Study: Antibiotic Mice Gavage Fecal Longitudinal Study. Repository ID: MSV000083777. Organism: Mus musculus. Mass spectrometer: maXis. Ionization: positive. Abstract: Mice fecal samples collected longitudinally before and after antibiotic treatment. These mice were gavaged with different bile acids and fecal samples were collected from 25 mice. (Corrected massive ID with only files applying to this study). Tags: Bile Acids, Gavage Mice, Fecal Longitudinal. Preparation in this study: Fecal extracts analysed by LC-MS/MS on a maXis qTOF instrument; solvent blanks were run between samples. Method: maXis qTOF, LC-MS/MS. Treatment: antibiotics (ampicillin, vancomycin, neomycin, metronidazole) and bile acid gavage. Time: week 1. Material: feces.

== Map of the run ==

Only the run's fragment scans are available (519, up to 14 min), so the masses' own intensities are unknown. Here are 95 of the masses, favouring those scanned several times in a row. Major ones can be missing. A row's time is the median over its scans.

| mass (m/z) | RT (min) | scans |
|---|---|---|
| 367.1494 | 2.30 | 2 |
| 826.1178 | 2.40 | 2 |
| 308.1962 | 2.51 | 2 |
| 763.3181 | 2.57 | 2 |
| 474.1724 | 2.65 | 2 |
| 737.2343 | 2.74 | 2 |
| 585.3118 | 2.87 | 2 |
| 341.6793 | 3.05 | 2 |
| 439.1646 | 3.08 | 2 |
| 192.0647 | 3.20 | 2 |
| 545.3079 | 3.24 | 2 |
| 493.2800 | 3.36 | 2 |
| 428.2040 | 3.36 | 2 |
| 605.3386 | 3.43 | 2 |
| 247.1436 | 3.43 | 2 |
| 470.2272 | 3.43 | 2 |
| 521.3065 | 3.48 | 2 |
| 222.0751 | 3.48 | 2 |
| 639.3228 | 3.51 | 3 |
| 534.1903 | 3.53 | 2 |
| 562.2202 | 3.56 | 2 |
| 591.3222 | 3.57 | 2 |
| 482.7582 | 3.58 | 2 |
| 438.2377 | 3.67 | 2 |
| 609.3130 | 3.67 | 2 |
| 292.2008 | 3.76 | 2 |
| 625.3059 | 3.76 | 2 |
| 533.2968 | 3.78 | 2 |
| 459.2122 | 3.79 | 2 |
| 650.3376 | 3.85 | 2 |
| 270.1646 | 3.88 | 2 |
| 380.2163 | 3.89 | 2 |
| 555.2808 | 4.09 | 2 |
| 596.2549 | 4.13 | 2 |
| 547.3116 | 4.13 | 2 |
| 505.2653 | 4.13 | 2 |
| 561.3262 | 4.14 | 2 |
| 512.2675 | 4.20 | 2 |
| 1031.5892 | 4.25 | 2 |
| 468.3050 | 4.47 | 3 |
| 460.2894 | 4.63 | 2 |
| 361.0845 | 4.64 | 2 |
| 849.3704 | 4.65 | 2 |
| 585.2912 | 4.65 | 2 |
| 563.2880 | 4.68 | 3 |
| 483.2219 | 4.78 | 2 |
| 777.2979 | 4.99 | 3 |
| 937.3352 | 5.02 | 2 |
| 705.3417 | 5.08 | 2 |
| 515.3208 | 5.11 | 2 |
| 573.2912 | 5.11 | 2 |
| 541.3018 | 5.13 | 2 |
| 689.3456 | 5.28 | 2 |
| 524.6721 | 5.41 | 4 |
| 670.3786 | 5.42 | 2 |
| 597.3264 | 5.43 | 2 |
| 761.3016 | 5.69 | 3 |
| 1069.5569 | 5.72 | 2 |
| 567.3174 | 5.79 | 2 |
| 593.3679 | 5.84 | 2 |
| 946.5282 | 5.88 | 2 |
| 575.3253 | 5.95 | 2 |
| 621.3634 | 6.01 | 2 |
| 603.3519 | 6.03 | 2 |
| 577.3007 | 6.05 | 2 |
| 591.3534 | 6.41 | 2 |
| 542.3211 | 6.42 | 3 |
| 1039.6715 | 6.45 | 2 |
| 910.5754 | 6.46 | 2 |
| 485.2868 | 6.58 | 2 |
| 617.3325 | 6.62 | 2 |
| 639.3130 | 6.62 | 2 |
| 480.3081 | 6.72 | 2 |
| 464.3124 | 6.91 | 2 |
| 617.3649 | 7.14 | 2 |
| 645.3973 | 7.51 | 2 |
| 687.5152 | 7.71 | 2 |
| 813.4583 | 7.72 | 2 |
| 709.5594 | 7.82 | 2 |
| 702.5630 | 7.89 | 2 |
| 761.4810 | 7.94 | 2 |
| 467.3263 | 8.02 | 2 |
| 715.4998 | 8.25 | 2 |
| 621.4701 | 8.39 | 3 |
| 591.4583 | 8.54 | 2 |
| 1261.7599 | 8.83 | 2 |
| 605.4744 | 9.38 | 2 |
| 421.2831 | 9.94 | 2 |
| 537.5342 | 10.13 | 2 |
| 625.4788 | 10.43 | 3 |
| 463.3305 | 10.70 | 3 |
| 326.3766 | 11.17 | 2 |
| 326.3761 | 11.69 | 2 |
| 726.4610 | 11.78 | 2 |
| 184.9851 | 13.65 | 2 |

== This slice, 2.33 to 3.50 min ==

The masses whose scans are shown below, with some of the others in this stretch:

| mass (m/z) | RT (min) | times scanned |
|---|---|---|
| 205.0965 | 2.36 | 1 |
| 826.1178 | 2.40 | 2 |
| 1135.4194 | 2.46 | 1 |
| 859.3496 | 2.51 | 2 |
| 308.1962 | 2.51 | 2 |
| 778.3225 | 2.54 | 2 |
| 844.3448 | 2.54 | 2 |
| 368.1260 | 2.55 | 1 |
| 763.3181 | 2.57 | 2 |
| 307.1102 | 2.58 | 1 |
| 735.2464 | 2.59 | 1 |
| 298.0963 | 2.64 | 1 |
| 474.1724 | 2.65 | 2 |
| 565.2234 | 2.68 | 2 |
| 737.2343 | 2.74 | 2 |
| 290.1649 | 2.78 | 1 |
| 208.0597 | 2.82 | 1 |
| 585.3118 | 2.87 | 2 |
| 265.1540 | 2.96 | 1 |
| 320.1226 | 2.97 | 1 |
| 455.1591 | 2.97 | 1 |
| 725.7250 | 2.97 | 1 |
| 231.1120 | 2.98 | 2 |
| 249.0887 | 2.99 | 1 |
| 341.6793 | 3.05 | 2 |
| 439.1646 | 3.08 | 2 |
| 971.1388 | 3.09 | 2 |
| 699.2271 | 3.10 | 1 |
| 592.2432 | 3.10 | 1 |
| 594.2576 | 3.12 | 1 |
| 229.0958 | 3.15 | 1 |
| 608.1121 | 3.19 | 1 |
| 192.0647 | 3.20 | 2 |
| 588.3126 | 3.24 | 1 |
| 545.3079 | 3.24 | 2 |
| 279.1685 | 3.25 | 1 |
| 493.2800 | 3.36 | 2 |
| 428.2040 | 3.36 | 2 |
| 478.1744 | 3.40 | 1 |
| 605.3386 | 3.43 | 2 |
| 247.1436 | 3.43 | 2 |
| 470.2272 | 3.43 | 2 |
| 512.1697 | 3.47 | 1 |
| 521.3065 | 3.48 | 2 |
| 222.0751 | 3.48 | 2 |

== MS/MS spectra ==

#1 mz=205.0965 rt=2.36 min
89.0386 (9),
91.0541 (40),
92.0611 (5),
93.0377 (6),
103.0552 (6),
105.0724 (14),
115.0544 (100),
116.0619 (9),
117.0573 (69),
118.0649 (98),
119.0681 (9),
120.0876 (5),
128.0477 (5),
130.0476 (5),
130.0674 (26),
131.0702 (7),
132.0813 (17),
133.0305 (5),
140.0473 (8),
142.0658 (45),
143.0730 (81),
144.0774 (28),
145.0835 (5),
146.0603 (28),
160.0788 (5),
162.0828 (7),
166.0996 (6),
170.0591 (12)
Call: Assigned ions: 118.0649 C8H8N+, 115.0544 C9H7+. Neutral formula C11H12N2O2 ([M+H]+); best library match Tryptophan, SMILES NC(Cc1c[nH]c2ccccc12)C(=O)O.

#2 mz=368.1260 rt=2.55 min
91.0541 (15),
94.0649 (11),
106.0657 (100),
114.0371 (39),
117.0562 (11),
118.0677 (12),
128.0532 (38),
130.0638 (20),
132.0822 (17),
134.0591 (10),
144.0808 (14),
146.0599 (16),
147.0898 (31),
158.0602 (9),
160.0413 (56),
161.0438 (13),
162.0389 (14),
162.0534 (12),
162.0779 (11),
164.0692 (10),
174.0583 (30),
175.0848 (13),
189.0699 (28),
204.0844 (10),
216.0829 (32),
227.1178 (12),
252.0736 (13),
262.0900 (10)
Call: Peaks explained: 114.0371 C5H8NS+, 106.0657 C7H8N+. Ion C16H22N3O5S+, likely [M+H]+ of C16H21N3O5S; structure open. Class: Carboxylic acids and derivatives.
Ranked candidates for C16H21N3O5S [M+H]+:
  CC1(C)SC(C(NC(=O)C(N)c2ccccc2)C(=O)O)NC1C(=O)O: 0.48
  not listed: 0.52

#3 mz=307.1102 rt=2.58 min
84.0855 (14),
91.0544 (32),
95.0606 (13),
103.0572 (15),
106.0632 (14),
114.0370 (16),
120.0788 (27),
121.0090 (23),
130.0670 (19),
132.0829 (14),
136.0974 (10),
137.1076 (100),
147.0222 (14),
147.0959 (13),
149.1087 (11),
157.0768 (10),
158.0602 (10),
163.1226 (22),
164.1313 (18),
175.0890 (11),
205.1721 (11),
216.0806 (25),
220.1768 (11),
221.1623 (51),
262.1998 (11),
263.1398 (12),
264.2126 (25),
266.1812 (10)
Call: Composition C15H19N2O3S+; not identified further. This ion alone may not settle the call.

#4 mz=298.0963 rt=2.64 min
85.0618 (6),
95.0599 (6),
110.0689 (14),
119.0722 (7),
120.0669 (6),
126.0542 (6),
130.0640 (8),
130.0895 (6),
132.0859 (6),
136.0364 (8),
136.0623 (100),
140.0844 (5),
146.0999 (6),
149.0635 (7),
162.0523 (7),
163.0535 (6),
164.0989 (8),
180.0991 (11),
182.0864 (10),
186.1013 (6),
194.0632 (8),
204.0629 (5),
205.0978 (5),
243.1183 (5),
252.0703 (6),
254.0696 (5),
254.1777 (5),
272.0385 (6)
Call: Peaks explained: 149.0635 C6H13O2S+, 136.0623 C5H6N5+, 95.0599 C5H7N2+. Tentative composition C11H16N5O3S+.
Ranked candidates for C11H15N5O3S [M+H]+:
  5'-methylthioadenosine, CSCC1OC(n2cnc3c(N)ncnc32)C(O)C1O: 0.10
  CSC1C(O)C(CO)OC1n1cnc2c(N)ncnc21: 0.04
  not listed: 0.86

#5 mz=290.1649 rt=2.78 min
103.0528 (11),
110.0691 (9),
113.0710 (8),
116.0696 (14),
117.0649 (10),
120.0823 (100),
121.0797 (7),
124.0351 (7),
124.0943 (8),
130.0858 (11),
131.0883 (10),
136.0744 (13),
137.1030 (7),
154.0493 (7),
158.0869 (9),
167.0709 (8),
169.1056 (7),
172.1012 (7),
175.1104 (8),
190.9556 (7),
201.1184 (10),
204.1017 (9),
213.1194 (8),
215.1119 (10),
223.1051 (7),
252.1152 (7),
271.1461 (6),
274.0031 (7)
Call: Small ions: 113.0710 C5H9N2O+.

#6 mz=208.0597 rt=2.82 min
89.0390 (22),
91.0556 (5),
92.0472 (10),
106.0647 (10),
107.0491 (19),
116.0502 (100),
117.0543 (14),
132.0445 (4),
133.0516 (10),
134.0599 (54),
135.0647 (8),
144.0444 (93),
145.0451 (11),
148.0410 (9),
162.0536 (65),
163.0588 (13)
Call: Assigned product ions: 144.0444 C9H6NO+, 116.0502 C8H6N+. Ion C10H10NO4+, likely [M+H]+ of C10H9NO4; structure open. Class: Indoles and derivatives.
Ranked candidates for C10H9NO4 [M+H]+:
  2-(7-hydroxy-2-oxo-1,3-dihydroindol-3-yl)acetic acid, O=C(O)CC1C(=O)Nc2c(O)cccc21: 0.14
  2-(6-hydroxy-2-oxo-1,3-dihydroindol-3-yl)acetic acid, O=C(O)CC1C(=O)Nc2cc(O)ccc21: 0.05
  2-(5-hydroxy-2-oxo-1,3-dihydroindol-3-yl)acetic acid, O=C(O)CC1C(=O)Nc2ccc(O)cc21 (in silico): 0.03
  not listed: 0.78

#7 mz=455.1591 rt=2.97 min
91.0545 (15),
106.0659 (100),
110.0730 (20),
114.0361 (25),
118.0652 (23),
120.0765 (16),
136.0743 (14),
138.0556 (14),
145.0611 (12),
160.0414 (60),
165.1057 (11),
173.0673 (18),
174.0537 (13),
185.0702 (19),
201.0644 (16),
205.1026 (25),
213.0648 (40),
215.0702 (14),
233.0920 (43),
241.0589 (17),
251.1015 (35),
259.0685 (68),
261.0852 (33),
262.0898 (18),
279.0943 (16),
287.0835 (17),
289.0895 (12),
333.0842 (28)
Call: Ion C19H27N4O7S+, likely [M+H]+ of C19H26N4O7S; structure open.
Ranked candidates for C19H26N4O7S [M+H]+:
  CC1(C)SC(C(NC(=O)C(N)c2ccccc2)C(=O)NC(CO)C(=O)O)NC1C(=O)O (in silico): 0.15
  not listed: 0.85

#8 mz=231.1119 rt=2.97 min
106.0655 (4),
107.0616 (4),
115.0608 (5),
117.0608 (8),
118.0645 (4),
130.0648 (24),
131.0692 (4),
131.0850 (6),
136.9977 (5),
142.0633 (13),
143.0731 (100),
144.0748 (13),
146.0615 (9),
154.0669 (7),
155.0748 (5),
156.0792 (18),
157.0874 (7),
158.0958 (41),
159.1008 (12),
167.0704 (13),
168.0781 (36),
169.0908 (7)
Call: Diagnostic: 130.0648 indolylmethyl (quinolinium). Putatively Tetrahydroharman-3-carboxylic acid (C13H14N2O2, [M+H]+): CC1NC(C(=O)O)Cc2c1[nH]c1ccccc21. Compound class: Alkaloids and derivatives > Harmala alkaloids.

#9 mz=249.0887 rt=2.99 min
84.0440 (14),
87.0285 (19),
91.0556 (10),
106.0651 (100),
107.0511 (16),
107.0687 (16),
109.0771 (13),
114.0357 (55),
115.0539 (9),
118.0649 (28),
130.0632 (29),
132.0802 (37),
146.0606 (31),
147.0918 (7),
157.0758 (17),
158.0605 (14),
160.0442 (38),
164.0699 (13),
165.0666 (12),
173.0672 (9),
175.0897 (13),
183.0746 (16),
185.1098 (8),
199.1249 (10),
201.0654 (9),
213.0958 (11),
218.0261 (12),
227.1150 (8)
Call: Precursor loses C2H2O3 to 175.0897. Small ions: 157.0758 C10H9N2+, 132.0802 C9H10N+, 118.0649 C8H8N+, 106.0651 C7H8N+, 84.0440 C4H6NO+.

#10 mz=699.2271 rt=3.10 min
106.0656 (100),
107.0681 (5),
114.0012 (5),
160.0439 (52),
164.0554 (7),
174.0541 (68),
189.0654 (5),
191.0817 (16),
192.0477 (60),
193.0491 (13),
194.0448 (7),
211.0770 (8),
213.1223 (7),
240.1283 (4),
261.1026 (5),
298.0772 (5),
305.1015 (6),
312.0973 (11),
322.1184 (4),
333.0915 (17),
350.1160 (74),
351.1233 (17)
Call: Fragment formulas: 194.0448 C9H8NO4+, 192.0477 C10H10NOS+, 191.0817 C10H11N2O2+, 189.0654 C10H9N2O2+, 174.0541 C10H8NO2+, 106.0656 C7H8N+. Composition C32H39N6O8S2+; not identified further. Class: Lactams.

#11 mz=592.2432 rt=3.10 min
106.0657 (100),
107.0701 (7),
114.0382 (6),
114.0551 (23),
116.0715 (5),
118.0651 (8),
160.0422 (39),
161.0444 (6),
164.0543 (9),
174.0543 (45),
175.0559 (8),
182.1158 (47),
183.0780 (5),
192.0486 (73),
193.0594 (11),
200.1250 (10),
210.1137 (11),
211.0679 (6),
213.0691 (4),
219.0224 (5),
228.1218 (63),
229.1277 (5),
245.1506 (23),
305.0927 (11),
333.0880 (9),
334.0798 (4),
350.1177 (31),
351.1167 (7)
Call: Small ions: 118.0651 C8H8N+, 114.0551 C5H8NO2+, 106.0657 C7H8N+.

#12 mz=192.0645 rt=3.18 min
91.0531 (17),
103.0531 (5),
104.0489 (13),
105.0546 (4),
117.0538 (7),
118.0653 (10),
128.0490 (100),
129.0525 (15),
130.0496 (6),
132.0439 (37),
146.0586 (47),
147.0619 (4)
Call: Composition C10H10NO3+; not identified further. This ion alone may not settle the call.

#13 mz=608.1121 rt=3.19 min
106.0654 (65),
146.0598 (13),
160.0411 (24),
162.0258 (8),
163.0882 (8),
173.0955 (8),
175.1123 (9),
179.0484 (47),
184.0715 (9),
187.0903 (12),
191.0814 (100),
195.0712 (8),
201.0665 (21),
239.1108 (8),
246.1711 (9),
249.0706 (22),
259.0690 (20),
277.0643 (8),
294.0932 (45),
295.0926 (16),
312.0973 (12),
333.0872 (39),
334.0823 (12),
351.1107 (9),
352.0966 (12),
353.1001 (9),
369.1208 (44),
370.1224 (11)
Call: Peaks explained: 175.1123 C12H15O+, 146.0598 C9H8NO+, 106.0654 C7H8N+. Tentative composition C25H22N9O6S2+.

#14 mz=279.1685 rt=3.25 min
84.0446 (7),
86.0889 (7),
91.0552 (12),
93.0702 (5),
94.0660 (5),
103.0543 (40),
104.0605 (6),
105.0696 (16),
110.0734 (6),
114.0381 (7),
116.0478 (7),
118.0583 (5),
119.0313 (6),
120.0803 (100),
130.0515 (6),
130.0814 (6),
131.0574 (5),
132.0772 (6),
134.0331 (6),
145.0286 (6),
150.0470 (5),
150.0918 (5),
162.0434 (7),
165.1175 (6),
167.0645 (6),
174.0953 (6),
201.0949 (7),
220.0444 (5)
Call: Assigned ions: 145.0286 C9H5O2+, 120.0803 C8H10N+, 105.0696 C8H9+, 103.0543 C8H7+, 93.0702 C7H9+, 84.0446 C4H6NO+. Ion C15H23N2O3+, likely [M+H]+ of C15H22N2O3; structure open.

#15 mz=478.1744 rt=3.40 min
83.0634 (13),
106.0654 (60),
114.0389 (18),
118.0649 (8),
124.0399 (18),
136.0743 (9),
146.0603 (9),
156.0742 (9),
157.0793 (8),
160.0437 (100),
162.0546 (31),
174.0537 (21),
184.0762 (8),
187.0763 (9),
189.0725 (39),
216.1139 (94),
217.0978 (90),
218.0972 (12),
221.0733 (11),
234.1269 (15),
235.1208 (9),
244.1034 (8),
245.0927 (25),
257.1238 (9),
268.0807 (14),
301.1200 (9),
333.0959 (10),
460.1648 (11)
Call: Peaks explained: 460.1648 C19H20F2N9O3+, 257.1238 C10H17N4O4+, 235.1208 C8H16FN4O3+, 162.0546 C9H8NO2+. Level 4: C19H22F2N9O4+.

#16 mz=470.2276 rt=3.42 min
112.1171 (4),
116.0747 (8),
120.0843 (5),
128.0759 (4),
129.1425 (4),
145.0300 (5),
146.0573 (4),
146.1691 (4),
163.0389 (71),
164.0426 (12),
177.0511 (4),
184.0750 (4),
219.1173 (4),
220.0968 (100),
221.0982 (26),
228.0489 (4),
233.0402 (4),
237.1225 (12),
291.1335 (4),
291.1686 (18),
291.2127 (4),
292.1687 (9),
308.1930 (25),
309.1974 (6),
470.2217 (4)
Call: Characteristic ions: 163.0389 caffeoyl acylium. Level 3: C25H31N3O6 | [M+H]+ | Di-caffeoyl-spermidine or isomer | O=C(C=Cc1ccc(O)c(O)c1)NCCCCNCCCNC(=O)C=Cc1ccc(O)c(O)c1

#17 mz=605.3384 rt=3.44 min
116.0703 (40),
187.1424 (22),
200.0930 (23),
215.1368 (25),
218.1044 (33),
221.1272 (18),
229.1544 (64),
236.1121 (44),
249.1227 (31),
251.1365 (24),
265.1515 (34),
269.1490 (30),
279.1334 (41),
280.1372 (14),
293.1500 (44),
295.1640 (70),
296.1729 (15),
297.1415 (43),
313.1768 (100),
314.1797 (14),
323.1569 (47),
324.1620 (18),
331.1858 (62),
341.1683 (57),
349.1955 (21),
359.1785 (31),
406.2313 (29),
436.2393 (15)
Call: Assigned product ions: 331.1858 C15H27N2O6+, 323.1569 C11H23N4O7+, 313.1768 C15H25N2O5+, 295.1640 C15H23N2O4+, 236.1121 C9H18NO6+, 229.1544 C11H21N2O3+. Ion C27H49N4O11+, likely [M+H]+ of C27H48N4O11; structure open. Class: Carboxylic acids and derivatives.

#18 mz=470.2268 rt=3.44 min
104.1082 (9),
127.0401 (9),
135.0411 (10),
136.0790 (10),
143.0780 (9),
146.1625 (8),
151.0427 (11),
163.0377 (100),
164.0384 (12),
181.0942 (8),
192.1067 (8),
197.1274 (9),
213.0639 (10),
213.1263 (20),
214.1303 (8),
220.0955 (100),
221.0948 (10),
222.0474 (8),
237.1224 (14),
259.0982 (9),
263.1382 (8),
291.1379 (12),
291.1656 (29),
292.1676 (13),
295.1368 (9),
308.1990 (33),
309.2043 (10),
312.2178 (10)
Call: Fragment formulas: 291.1379 C20H19O2+, 237.1224 C12H17N2O3+, 197.1274 C10H17N2O2+. Composition C25H32N3O6+; not identified further.

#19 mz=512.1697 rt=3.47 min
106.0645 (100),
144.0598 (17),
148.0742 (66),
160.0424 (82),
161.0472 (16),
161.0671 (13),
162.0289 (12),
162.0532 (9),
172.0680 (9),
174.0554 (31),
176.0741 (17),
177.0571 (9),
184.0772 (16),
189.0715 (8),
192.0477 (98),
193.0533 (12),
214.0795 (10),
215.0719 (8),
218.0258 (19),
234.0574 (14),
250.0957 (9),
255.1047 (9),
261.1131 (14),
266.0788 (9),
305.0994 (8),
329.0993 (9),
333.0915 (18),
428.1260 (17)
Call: Small ions: 106.0645 C7H8N+.

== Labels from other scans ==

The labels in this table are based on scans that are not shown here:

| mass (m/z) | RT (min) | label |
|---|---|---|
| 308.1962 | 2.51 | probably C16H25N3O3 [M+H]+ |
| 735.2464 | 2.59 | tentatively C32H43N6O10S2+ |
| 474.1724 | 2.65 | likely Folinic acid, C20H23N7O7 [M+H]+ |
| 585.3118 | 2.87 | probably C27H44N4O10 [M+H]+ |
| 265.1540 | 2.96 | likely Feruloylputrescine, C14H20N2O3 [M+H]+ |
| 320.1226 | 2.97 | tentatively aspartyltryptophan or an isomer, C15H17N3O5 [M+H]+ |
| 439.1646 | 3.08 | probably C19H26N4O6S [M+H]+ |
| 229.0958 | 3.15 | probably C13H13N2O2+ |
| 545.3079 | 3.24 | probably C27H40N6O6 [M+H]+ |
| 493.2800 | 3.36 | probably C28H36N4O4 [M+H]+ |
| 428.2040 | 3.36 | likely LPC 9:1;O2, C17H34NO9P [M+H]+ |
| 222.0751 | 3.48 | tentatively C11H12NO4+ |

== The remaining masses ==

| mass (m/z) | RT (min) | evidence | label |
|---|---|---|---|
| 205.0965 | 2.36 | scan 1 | putatively Tryptophan, C11H12N2O2 [M+H]+ |
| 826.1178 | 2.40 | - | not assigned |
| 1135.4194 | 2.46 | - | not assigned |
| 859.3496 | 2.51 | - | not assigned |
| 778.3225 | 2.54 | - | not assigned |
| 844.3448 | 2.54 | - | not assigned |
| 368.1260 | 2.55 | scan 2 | probably C16H21N3O5S [M+H]+ |
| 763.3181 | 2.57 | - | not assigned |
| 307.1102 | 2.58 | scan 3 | probably C15H19N2O3S+ |
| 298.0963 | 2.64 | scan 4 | tentatively C11H16N5O3S+ |
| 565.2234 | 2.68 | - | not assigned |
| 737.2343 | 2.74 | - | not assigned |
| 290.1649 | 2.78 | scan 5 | not assigned |
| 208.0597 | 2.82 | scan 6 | probably C10H9NO4 [M+H]+ |
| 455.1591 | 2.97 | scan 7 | probably C19H26N4O7S [M+H]+ |
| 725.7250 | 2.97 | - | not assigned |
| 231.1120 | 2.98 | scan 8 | putatively Tetrahydroharman-3-carboxylic acid, C13H14N2O2 [M+H]+ |
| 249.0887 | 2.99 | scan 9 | not assigned |
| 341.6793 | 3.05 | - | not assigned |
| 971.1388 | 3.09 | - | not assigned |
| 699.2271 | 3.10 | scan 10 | C32H39N6O8S2+ |
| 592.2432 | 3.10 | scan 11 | not assigned |
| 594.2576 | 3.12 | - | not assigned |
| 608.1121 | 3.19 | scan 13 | tentatively C25H22N9O6S2+ |
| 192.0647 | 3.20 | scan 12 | probably C10H10NO3+ |
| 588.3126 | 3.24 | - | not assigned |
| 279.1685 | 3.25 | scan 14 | probably C15H22N2O3 [M+H]+ |
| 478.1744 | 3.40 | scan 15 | C19H22F2N9O4+ |
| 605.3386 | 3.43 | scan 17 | probably C27H48N4O11 [M+H]+ |
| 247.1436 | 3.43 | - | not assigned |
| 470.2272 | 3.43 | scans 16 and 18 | tentatively Di-caffeoyl-spermidine or an isomer, C25H31N3O6 [M+H]+ |
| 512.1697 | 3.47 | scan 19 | not assigned |
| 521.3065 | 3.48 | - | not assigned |